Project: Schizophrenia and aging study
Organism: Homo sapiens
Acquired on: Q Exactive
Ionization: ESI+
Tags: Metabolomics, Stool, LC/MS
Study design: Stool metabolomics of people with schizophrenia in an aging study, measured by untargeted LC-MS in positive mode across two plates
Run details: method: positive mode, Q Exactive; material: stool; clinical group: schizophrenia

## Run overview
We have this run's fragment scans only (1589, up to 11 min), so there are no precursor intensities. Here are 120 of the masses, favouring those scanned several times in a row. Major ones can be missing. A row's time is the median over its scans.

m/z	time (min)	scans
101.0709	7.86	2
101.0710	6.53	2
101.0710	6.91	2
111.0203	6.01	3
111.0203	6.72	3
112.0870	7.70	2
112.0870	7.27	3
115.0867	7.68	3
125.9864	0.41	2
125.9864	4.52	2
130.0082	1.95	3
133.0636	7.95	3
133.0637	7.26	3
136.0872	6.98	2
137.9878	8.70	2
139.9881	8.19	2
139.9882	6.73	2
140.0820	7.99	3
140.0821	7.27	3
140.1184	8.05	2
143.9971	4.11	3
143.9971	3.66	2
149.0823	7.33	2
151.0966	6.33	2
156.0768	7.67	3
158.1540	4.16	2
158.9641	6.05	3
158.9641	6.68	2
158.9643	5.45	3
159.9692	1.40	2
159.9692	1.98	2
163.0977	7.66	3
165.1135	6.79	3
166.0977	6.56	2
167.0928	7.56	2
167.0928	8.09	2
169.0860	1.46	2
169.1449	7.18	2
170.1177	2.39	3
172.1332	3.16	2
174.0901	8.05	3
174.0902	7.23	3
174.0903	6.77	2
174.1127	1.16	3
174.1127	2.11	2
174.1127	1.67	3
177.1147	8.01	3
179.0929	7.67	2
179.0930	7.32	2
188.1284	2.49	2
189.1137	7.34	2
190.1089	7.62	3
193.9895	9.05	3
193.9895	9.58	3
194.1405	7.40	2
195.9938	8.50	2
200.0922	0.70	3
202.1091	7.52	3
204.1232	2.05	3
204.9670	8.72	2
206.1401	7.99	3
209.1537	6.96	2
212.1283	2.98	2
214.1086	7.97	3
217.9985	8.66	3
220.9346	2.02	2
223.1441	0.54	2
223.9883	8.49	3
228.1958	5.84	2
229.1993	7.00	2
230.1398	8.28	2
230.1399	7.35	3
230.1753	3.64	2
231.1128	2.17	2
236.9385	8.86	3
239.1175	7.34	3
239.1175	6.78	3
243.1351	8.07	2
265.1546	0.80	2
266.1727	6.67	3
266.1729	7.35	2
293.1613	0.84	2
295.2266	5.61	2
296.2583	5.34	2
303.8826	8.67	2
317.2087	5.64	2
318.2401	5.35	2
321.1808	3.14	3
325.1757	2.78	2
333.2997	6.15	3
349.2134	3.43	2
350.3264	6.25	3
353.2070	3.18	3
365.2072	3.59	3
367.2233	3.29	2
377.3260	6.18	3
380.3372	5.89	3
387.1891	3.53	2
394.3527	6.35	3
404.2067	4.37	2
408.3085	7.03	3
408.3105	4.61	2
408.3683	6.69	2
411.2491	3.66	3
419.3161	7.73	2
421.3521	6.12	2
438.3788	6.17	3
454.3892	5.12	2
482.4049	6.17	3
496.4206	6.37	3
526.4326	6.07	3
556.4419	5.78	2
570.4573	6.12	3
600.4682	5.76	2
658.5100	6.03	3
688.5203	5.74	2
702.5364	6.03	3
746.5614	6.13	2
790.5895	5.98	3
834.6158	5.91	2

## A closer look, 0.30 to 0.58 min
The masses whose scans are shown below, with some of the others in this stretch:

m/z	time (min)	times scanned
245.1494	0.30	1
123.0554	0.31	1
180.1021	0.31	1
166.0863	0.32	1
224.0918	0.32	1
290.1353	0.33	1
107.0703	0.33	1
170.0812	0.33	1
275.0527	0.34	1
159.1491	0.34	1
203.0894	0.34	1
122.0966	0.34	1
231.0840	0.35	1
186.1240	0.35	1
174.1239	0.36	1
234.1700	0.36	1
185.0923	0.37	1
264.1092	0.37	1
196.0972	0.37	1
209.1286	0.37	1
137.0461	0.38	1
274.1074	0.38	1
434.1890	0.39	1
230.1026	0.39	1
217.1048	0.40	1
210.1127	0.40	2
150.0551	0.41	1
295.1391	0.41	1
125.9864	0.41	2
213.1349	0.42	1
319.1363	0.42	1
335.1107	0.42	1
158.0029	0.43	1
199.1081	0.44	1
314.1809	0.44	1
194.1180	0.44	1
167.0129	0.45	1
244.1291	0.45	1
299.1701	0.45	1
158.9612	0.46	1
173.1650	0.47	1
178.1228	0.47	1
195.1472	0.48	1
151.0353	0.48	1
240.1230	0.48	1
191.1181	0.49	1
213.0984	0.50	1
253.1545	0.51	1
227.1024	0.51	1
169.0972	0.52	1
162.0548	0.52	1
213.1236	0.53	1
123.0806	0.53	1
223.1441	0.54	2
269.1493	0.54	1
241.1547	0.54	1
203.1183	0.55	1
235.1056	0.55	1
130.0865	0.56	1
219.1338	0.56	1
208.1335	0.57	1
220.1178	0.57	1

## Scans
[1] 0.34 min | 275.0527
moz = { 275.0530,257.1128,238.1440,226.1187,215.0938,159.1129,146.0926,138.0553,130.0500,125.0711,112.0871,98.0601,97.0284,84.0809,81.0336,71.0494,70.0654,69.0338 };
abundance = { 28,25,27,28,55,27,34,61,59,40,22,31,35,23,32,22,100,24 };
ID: By mass alone: 138.0553 C7H8NO2+, 130.0500 C5H8NO3+, 125.0711 C6H9N2O+, 112.0871 C5H10N3+, 98.0601 C5H8NO+, 97.0284 C5H5O2+, 84.0809 C5H10N+, 81.0336 C5H5O+, 71.0494 C4H7O+, 70.0654 C4H8N+, 69.0338 C4H5O+. Often a marker: 84.0809 (lysine or pipecolate immonium), 70.0654 (proline immonium); isomers are possible.

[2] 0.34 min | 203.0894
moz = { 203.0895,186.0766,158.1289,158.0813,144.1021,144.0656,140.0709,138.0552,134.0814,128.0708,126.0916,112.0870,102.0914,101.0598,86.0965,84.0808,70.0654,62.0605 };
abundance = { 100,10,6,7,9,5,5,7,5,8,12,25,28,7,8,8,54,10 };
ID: By mass alone: 158.0813 C7H12NO3+, 144.0656 C6H10NO3+, 134.0814 C5H12NO3+, 128.0708 C6H10NO2+, 126.0916 C7H12NO+, 112.0870 C5H10N3+, 84.0808 C5H10N+, 70.0654 C4H8N+, 62.0605 C2H8NO+. Often a marker: 84.0808 (lysine or pipecolate immonium), 70.0654 (proline immonium); isomers are possible.

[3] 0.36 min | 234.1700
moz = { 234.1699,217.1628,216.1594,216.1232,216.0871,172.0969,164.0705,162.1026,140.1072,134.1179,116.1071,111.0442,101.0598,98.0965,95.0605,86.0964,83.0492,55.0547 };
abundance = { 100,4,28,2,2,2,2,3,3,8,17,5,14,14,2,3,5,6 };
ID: Likely formula C11H23NO4 ([M+H]+, ion C11H24NO4+).
Ranked candidates for C11H23NO4 [M+H]+: CC(O)CN(CCCCC(=O)O)CC(C)O (in silico): 11% | none of these: 89%
Fragment ions: 55.0547: C4H7+ (C7H17NO4 lost) | 83.0492: C5H7O+ | 86.0964: C5H12N+ (C6H12O4 lost) | 98.0965: C6H12N+ (C5H12O4 lost) | 101.0598: C5H9O2+ (C6H15NO2 lost) | 111.0442: C6H7O2+ | 116.1071: C6H14NO+ (C5H10O3 lost) | 134.1179: C6H16NO2+ (C5H8O2 lost) | 140.1072: C8H14NO+ | 172.0969: C8H14NO3+ | 216.1594: C11H22NO3+ (H2O lost) | 234.1699: C11H24NO4+ (precursor)

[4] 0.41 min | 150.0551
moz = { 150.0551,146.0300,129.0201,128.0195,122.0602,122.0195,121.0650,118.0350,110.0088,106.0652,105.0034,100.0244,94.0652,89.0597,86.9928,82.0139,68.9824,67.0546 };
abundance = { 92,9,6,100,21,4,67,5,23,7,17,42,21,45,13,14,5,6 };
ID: Ion formula probably C8H8NO2+. Some main peaks are unassigned, so the spectrum may be mixed.

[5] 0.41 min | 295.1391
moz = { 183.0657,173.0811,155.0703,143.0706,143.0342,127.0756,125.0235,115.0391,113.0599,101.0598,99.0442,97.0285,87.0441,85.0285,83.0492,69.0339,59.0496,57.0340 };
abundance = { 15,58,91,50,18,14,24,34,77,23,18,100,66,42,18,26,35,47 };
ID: Likely formula C12H22O8 ([M+H]+, ion C12H23O8+).
Fragment ions: 57.0340: C3H5O+ | 59.0496: C3H7O+ | 69.0339: C4H5O+ | 83.0492: C5H7O+ | 85.0285: C4H5O2+ | 87.0441: C4H7O2+ | 97.0285: C5H5O2+ | 99.0442: C5H7O2+ (C7H16O6 lost) | 101.0598: C5H9O2+ (C7H14O6 lost) | 113.0599: C6H9O2+ (C6H14O6 lost) | 115.0391: C5H7O3+ (C7H16O5 lost) | 125.0235: C6H5O3+ | 127.0756: C7H11O2+ (C5H12O6 lost) | 143.0342: C6H7O4+ | 143.0706: C7H11O3+ (C5H12O5 lost) | 155.0703: C8H11O3+ | 173.0811: C8H13O4+ (C4H10O4 lost) | 183.0657: C9H11O4+

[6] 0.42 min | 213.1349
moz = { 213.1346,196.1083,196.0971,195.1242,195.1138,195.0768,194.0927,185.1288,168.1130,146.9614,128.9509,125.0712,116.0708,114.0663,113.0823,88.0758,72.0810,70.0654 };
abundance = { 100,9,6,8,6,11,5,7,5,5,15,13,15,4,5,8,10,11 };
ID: Ion formula probably C9H17N4O2+.
Fragment ions: 70.0654: C4H8N+ (C5H9N3O2 lost) | 72.0810: C4H10N+ (C5H7N3O2 lost) | 88.0758: C4H10NO+ (C5H7N3O lost) | 113.0823: C4H9N4+ (C5H8O2 lost) | 114.0663: C4H8N3O+ (C5H9NO lost) | 116.0708: C5H10NO2+ (C4H7N3 lost) | 125.0712: C6H9N2O+ (C3H8N2O lost) | 168.1130: C8H14N3O+ (CH3NO lost) | 195.1242: C9H15N4O+ (H2O lost) | 196.1083: C9H14N3O2+ (NH3 lost) | 213.1346: C9H17N4O2+ (precursor)

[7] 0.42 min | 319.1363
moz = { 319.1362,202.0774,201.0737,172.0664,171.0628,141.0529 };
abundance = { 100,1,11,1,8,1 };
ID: The ion is C12H24NaO8+.
Fragment ions: 141.0529: C5H10NaO3+ (C7H14O5 lost) | 171.0628: C6H12NaO4+ (C6H12O4 lost) | 201.0737: C7H14NaO5+ (C5H10O3 lost) | 319.1362: C12H24NaO8+ (precursor)

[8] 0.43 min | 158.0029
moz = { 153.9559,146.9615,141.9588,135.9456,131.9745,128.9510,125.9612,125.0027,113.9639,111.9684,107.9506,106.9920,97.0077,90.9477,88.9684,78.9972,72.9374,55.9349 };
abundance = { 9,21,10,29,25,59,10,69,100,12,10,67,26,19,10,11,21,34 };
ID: Likely iron adduct ion: FeC5H10O2+. This scan alone may not settle the call.

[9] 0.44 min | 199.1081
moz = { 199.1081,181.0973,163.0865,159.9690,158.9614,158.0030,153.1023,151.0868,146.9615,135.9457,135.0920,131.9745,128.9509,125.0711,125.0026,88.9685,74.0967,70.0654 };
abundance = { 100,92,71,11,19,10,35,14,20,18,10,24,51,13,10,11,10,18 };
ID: Ion formula probably C9H15N2O3+.
Fragment ions: 70.0654: C4H8N+ (C5H7NO3 lost) | 74.0967: C4H12N+ (C5H3NO3 lost) | 125.0711: C6H9N2O+ (C3H6O2 lost) | 135.0920: C8H11N2+ (CH2O2 + H2O lost) | 151.0868: C8H11N2O+ (CH4O2 lost) | 153.1023: C8H13N2O+ (CH2O2 lost) | 163.0865: C9H11N2O+ (2 H2O lost) | 181.0973: C9H13N2O2+ (H2O lost) | 199.1081: C9H15N2O3+ (precursor)

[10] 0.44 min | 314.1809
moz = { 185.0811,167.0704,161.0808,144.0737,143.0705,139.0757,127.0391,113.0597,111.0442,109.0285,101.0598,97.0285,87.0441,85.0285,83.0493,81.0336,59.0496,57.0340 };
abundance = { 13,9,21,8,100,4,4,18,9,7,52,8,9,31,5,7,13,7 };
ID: Likely formula C12H24O8 ([M+NH4]+, ion C12H28NO8+).
Fragment ions: 57.0340: C3H5O+ | 59.0496: C3H7O+ | 81.0336: C5H5O+ | 83.0493: C5H7O+ | 85.0285: C4H5O2+ | 87.0441: C4H7O2+ | 97.0285: C5H5O2+ | 101.0598: C5H9O2+ | 109.0285: C6H5O2+ | 111.0442: C6H7O2+ | 113.0597: C6H9O2+ | 127.0391: C6H7O3+ | 139.0757: C8H11O2+ | 143.0705: C7H11O3+ | 161.0808: C7H13O4+ | 167.0704: C9H11O3+ | 185.0811: C9H13O4+

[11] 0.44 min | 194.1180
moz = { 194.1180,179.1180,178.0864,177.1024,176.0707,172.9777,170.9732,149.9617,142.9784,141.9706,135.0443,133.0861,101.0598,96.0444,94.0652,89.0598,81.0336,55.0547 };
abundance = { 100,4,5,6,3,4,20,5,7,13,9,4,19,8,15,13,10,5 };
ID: Ion formula probably C11H16NO2+.
Fragment ions: 55.0547: C4H7+ (C7H9NO2 lost) | 81.0336: C5H5O+ (C6H11NO lost) | 94.0652: C6H8N+ (C5H8O2 lost) | 96.0444: C5H6NO+ (C6H10O lost) | 101.0598: C5H9O2+ (C6H7N lost) | 135.0443: C8H7O2+ (C3H9N lost) | 178.0864: C10H12NO2+ (CH4 lost) | 194.1180: C11H16NO2+ (precursor)

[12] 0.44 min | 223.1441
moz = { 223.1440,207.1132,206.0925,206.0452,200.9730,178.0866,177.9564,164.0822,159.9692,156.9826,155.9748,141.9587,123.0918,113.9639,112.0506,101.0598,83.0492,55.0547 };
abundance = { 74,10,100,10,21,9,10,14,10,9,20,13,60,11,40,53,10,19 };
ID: The ion is C12H19N2O2+. This scan alone may not settle the call.

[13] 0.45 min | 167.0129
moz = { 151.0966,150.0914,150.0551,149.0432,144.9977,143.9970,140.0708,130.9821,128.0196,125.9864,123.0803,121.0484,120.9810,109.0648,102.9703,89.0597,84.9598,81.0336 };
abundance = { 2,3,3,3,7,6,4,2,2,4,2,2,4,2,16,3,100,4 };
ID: Reads as inorganic or metal-containing ion.

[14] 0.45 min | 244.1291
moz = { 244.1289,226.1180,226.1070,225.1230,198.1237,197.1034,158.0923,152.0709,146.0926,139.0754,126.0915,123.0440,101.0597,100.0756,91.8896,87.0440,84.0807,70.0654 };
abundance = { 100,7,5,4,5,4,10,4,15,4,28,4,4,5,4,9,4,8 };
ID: Likely formula C10H17N3O4 ([M+H]+, ion C10H18N3O4+).
Fragment ions: 70.0654: C4H8N+ (C6H10N2O4 lost) | 84.0807: C5H10N+ (C5H8N2O4 lost) | 87.0440: C4H7O2+ (C6H11N3O2 lost) | 100.0756: C5H10NO+ (C5H8N2O3 lost) | 101.0597: C5H9O2+ (C5H9N3O2 lost) | 123.0440: C7H7O2+ (C3H11N3O2 lost) | 126.0915: C7H12NO+ (C3H6N2O3 lost) | 139.0754: C8H11O2+ (C2H7N3O2 lost) | 146.0926: C5H12N3O2+ (C5H6O2 lost) | 152.0709: C8H10NO2+ (C2H8N2O2 lost) | 158.0923: C6H12N3O2+ (C4H6O2 lost) | 198.1237: C9H16N3O2+ (CH2O2 lost) | 226.1180: C10H16N3O3+ (H2O lost) | 244.1289: C10H18N3O4+ (precursor)

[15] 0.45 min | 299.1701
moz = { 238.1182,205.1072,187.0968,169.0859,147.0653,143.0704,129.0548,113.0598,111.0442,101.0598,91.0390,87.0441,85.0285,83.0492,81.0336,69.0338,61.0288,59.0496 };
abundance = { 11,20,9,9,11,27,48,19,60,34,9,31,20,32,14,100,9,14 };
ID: Ion formula probably C12H27O8+.
Fragment ions: 59.0496: C3H7O+ | 61.0288: C2H5O2+ | 69.0338: C4H5O+ | 81.0336: C5H5O+ | 83.0492: C5H7O+ | 85.0285: C4H5O2+ | 87.0441: C4H7O2+ | 91.0390: C3H7O3+ | 101.0598: C5H9O2+ | 111.0442: C6H7O2+ | 113.0598: C6H9O2+ | 129.0548: C6H9O3+ | 143.0704: C7H11O3+ | 147.0653: C6H11O4+ | 169.0859: C9H13O3+ | 187.0968: C9H15O4+ | 205.1072: C9H17O5+

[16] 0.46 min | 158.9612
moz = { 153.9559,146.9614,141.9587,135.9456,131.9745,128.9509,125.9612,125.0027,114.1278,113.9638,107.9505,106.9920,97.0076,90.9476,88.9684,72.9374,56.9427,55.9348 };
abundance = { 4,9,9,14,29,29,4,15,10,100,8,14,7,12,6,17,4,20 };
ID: Reads as inorganic or metal-containing ion.

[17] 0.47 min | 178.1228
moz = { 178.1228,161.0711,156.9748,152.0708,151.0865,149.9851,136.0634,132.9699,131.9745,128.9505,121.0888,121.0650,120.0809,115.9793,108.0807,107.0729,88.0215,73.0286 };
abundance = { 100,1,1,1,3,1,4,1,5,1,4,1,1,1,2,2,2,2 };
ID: Likely formula C11H15NO ([M+H]+, ion C11H16NO+).

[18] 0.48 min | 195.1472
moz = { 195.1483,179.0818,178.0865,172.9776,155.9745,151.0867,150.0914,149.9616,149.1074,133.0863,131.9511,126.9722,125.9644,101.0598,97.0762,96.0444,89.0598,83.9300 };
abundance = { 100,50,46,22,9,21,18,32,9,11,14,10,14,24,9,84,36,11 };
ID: The ion is C9H20N2NaO+. Another ion of the same compound would help confirm this.

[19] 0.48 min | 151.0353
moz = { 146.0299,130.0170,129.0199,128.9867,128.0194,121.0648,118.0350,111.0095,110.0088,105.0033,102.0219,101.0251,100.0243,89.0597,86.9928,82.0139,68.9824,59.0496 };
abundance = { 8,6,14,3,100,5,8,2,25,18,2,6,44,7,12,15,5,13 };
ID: Likely magnesium adduct ion: MgC5H7N2O2+.

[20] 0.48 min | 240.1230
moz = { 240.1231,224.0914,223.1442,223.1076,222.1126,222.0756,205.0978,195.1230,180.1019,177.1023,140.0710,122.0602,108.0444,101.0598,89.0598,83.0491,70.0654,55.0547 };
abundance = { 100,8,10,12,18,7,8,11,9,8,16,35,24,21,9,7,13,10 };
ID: The ion is C12H18NO4+.
Fragment ions: 55.0547: C4H7+ (C8H11NO4 lost) | 70.0654: C4H8N+ (C8H10O4 lost) | 83.0491: C5H7O+ (C7H11NO3 lost) | 89.0598: C4H9O2+ (C8H9NO2 lost) | 101.0598: C5H9O2+ (C7H9NO2 lost) | 108.0444: C6H6NO+ (C6H12O3 lost) | 122.0602: C7H8NO+ (C5H10O3 lost) | 140.0710: C7H10NO2+ (C5H8O2 lost) | 180.1019: C10H14NO2+ (C2H4O2 lost) | 222.1126: C12H16NO3+ (H2O lost) | 224.0914: C11H14NO4+ (CH4 lost) | 240.1231: C12H18NO4+ (precursor)

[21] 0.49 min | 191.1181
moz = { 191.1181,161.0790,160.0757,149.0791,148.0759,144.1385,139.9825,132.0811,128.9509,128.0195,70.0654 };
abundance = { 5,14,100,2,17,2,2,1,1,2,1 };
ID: [M+H]+ of C11H14N2O, probably N-Methylserotonin, CNCCc1c[nH]c2ccc(O)cc12. Class: Indoles and derivatives.
Ranked candidates for C11H14N2O [M+H]+: N-Methylserotonin, CNCCc1c[nH]c2ccc(O)cc12: 78% | none of these: 22%
Fragment ions: 148.0759: C9H10NO+ (C2H5N lost) | 160.0757: C10H10NO+ (CH5N lost) | 191.1181: C11H15N2O+ (precursor)

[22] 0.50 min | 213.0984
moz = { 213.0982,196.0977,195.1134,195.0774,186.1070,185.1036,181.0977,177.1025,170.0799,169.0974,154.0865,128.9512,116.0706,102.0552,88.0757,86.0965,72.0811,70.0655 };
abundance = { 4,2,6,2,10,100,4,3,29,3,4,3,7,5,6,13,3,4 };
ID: [M+H]+ of C8H12N4O3; best candidate, uncertain: CN(C=O)c1c(N)n(C)c(=O)n(C)c1=O.
Ranked candidates for C8H12N4O3 [M+H]+: CN(C=O)c1c(N)n(C)c(=O)n(C)c1=O: 60% | none of these: 40%
Fragment ions: 86.0965: C5H12N+ (C3HN3O3 lost) | 88.0757: C4H10NO+ (C4H3N3O2 lost) | 102.0552: C4H8NO2+ (C4H5N3O lost) | 116.0706: C5H10NO2+ (C3H3N3O lost) | 170.0799: C6H10N4O2+• | 185.1036: C7H13N4O2+ (CO lost) | 213.0982: C8H13N4O3+ (precursor)

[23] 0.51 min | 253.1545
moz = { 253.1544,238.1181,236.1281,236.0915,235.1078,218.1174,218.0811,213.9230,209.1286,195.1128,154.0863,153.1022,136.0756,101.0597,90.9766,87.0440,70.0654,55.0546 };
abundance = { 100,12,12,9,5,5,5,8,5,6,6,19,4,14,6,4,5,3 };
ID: Ion formula probably C13H21N2O3+.
Fragment ions: 55.0546: C4H7+ (C9H14N2O3 lost) | 70.0654: C4H8N+ (C9H13NO3 lost) | 87.0440: C4H7O2+ (C9H14N2O lost) | 101.0597: C5H9O2+ (C8H12N2O lost) | 136.0756: C8H10NO+ (C5H11NO2 lost) | 153.1022: C8H13N2O+ (C5H8O2 lost) | 154.0863: C8H12NO2+ (C5H9NO lost) | 195.1128: C10H15N2O2+ (C3H6O lost) | 209.1286: C11H17N2O2+ (C2H4O lost) | 218.1174: C13H16NO2+ (H2O + NH3 lost) | 236.1281: C13H18NO3+ (NH3 lost) | 253.1544: C13H21N2O3+ (precursor)

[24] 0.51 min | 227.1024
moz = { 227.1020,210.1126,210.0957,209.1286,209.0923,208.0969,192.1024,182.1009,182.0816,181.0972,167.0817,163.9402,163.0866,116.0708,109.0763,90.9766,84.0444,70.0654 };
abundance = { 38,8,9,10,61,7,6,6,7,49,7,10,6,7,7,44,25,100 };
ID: Likely formula C10H14N2O4 ([M+H]+, ion C10H15N2O4+). Class: Carboxylic acids and derivatives.
Ranked candidates for C10H14N2O4 [M+H]+: Cyclo(Pro-Glu), O=C(O)CCC1NC(=O)C2CCCN2C1=O: 18% | none of these: 82%
Fragment ions: 70.0654: C4H8N+ (C6H7NO4 lost) | 84.0444: C4H6NO+ (C6H9NO3 lost) | 109.0763: C6H9N2+ (C4H6O4 lost) | 116.0708: C5H10NO2+ (C5H5NO2 lost) | 163.0866: C9H11N2O+ (CH2O2 + H2O lost) | 167.0817: C8H11N2O2+ (C2H4O2 lost) | 181.0972: C9H13N2O2+ (CH2O2 lost) | 182.0816: C9H12NO3+ (CH3NO lost) | 209.0923: C10H13N2O3+ (H2O lost) | 227.1020: C10H15N2O4+ (precursor)

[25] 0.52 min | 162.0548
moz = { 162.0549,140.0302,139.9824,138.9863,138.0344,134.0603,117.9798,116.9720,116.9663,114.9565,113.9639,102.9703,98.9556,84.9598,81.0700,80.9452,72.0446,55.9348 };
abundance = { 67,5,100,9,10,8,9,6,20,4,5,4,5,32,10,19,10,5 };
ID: Likely magnesium adduct ion: MgC3H12N3OS+.

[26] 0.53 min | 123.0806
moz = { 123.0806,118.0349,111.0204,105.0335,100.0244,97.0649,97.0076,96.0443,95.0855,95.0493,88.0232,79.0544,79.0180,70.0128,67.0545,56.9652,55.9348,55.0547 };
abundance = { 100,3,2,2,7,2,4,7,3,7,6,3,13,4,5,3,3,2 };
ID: Likely formula C8H10O ([M+H]+, ion C8H11O+).

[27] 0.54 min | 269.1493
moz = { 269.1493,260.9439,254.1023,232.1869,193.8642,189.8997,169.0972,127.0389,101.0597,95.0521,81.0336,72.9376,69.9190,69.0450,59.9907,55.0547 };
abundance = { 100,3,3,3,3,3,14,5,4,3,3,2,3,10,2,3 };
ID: Ion formula probably C13H21N2O4+. This scan alone may not settle the call.
Fragment ions: 55.0547: C4H7+ | 69.0450: C3H5N2+ | 81.0336: C5H5O+ (C8H16N2O3 lost) | 101.0597: C5H9O2+ (C8H12N2O2 lost) | 127.0389: C6H7O3+ (C7H14N2O lost) | 169.0972: C8H13N2O2+ (C5H8O2 lost) | 269.1493: C13H21N2O4+ (precursor)

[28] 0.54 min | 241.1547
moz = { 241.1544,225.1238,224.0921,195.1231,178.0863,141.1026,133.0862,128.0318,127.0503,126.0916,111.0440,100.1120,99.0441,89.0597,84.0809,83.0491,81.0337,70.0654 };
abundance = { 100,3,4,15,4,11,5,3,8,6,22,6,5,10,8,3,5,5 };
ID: Likely formula C12H20N2O3 ([M+H]+, ion C12H21N2O3+).
Fragment ions: 70.0654: C4H8N+ (C8H13NO3 lost) | 81.0337: C5H5O+ (C7H16N2O2 lost) | 83.0491: C5H7O+ (C7H14N2O2 lost) | 84.0809: C5H10N+ (C7H11NO3 lost) | 99.0441: C5H7O2+ (C7H14N2O lost) | 100.1120: C6H14N+ (C6H7NO3 lost) | 111.0440: C6H7O2+ (C6H14N2O lost) | 126.0916: C7H12NO+ (C5H9NO2 lost) | 127.0503: C5H7N2O2+ (C7H14O lost) | 141.1026: C7H13N2O+ (C5H8O2 lost) | 178.0863: C10H12NO2+ | 225.1238: C11H17N2O3+ (CH4 lost) | 241.1544: C12H21N2O3+ (precursor)

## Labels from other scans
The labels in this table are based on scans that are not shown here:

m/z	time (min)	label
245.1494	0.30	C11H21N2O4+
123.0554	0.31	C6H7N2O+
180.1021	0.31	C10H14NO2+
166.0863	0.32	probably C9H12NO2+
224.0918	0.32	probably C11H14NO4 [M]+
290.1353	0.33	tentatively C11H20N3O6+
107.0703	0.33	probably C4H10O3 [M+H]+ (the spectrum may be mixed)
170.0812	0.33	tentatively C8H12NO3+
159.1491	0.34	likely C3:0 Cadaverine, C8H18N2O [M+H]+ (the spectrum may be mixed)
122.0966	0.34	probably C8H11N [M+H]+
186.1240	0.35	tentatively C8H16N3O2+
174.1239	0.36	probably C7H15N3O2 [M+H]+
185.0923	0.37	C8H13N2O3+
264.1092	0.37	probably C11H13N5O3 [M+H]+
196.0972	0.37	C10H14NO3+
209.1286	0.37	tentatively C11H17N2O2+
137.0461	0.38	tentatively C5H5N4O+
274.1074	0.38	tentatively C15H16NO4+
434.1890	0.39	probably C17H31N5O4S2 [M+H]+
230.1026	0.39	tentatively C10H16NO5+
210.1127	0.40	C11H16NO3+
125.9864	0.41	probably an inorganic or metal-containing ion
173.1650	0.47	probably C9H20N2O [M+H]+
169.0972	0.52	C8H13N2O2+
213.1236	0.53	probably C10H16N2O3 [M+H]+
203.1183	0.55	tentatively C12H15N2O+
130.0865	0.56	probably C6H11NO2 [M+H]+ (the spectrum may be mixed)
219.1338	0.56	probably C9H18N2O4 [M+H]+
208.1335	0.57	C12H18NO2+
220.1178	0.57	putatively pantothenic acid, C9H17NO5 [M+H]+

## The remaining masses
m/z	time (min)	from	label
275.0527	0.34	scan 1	no label
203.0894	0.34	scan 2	no label
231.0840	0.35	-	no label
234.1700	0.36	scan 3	probably C11H23NO4 [M+H]+
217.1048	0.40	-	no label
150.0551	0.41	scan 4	tentatively C8H8NO2+ (the spectrum may be mixed)
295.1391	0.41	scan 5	probably C12H22O8 [M+H]+
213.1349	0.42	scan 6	tentatively C9H17N4O2+
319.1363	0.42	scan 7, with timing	probably [M+Na]+ of the molecule that gives 314.1809 (C12H24O8)
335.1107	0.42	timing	probably [M+K]+ of the molecule that gives 314.1809 (C12H24O8)
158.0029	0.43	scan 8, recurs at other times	probably an iron adduct ion (perhaps background, or a peak's tail)
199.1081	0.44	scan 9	tentatively C9H15N2O3+
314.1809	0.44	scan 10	probably C12H24O8 [M+NH4]+
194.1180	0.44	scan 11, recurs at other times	tentatively C11H16NO2+ (perhaps background, or a peak's tail)
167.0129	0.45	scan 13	probably an inorganic or metal-containing ion
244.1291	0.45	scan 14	probably C10H17N3O4 [M+H]+
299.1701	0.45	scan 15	tentatively C12H27O8+
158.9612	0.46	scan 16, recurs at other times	probably an inorganic or metal-containing ion (perhaps background, or a peak's tail)
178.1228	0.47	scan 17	probably C11H15NO [M+H]+
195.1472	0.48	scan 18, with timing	probably [M+Na]+ of the molecule that gives 173.1650 (C9H20N2O)
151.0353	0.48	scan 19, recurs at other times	probably a magnesium adduct ion (perhaps background, or a peak's tail)
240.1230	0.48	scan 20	C12H18NO4+
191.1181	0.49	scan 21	likely N-Methylserotonin, C11H14N2O [M+H]+
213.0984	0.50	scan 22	tentatively CN(C=O)c1c(N)n(C)c(=O)n(C)c1=O, C8H12N4O3 [M+H]+
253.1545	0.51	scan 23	tentatively C13H21N2O3+
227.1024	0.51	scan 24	probably C10H14N2O4 [M+H]+
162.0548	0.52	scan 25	probably a magnesium adduct ion
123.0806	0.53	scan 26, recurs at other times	probably C8H10O [M+H]+ (perhaps background, or a peak's tail)
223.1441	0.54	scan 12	probably C12H19N2O2+
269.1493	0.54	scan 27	tentatively C13H21N2O4+
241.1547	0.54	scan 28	probably C12H20N2O3 [M+H]+
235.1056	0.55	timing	probably [M+Na]+ of the molecule that gives 213.1236 (C10H16N2O3)

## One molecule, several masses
- At 0.44 min, 3 masses probably come from one molecule, C12H24O8: 314.1809 [M+NH4]+, 319.1363 [M+Na]+ and 335.1107 [M+K]+.
- At 0.47 min, 2 masses probably come from one molecule, C9H20N2O: 173.1650 [M+H]+ and 195.1472 [M+Na]+.
- At 0.53 min, 2 masses probably come from one molecule, C10H16N2O3: 213.1236 [M+H]+ and 235.1056 [M+Na]+.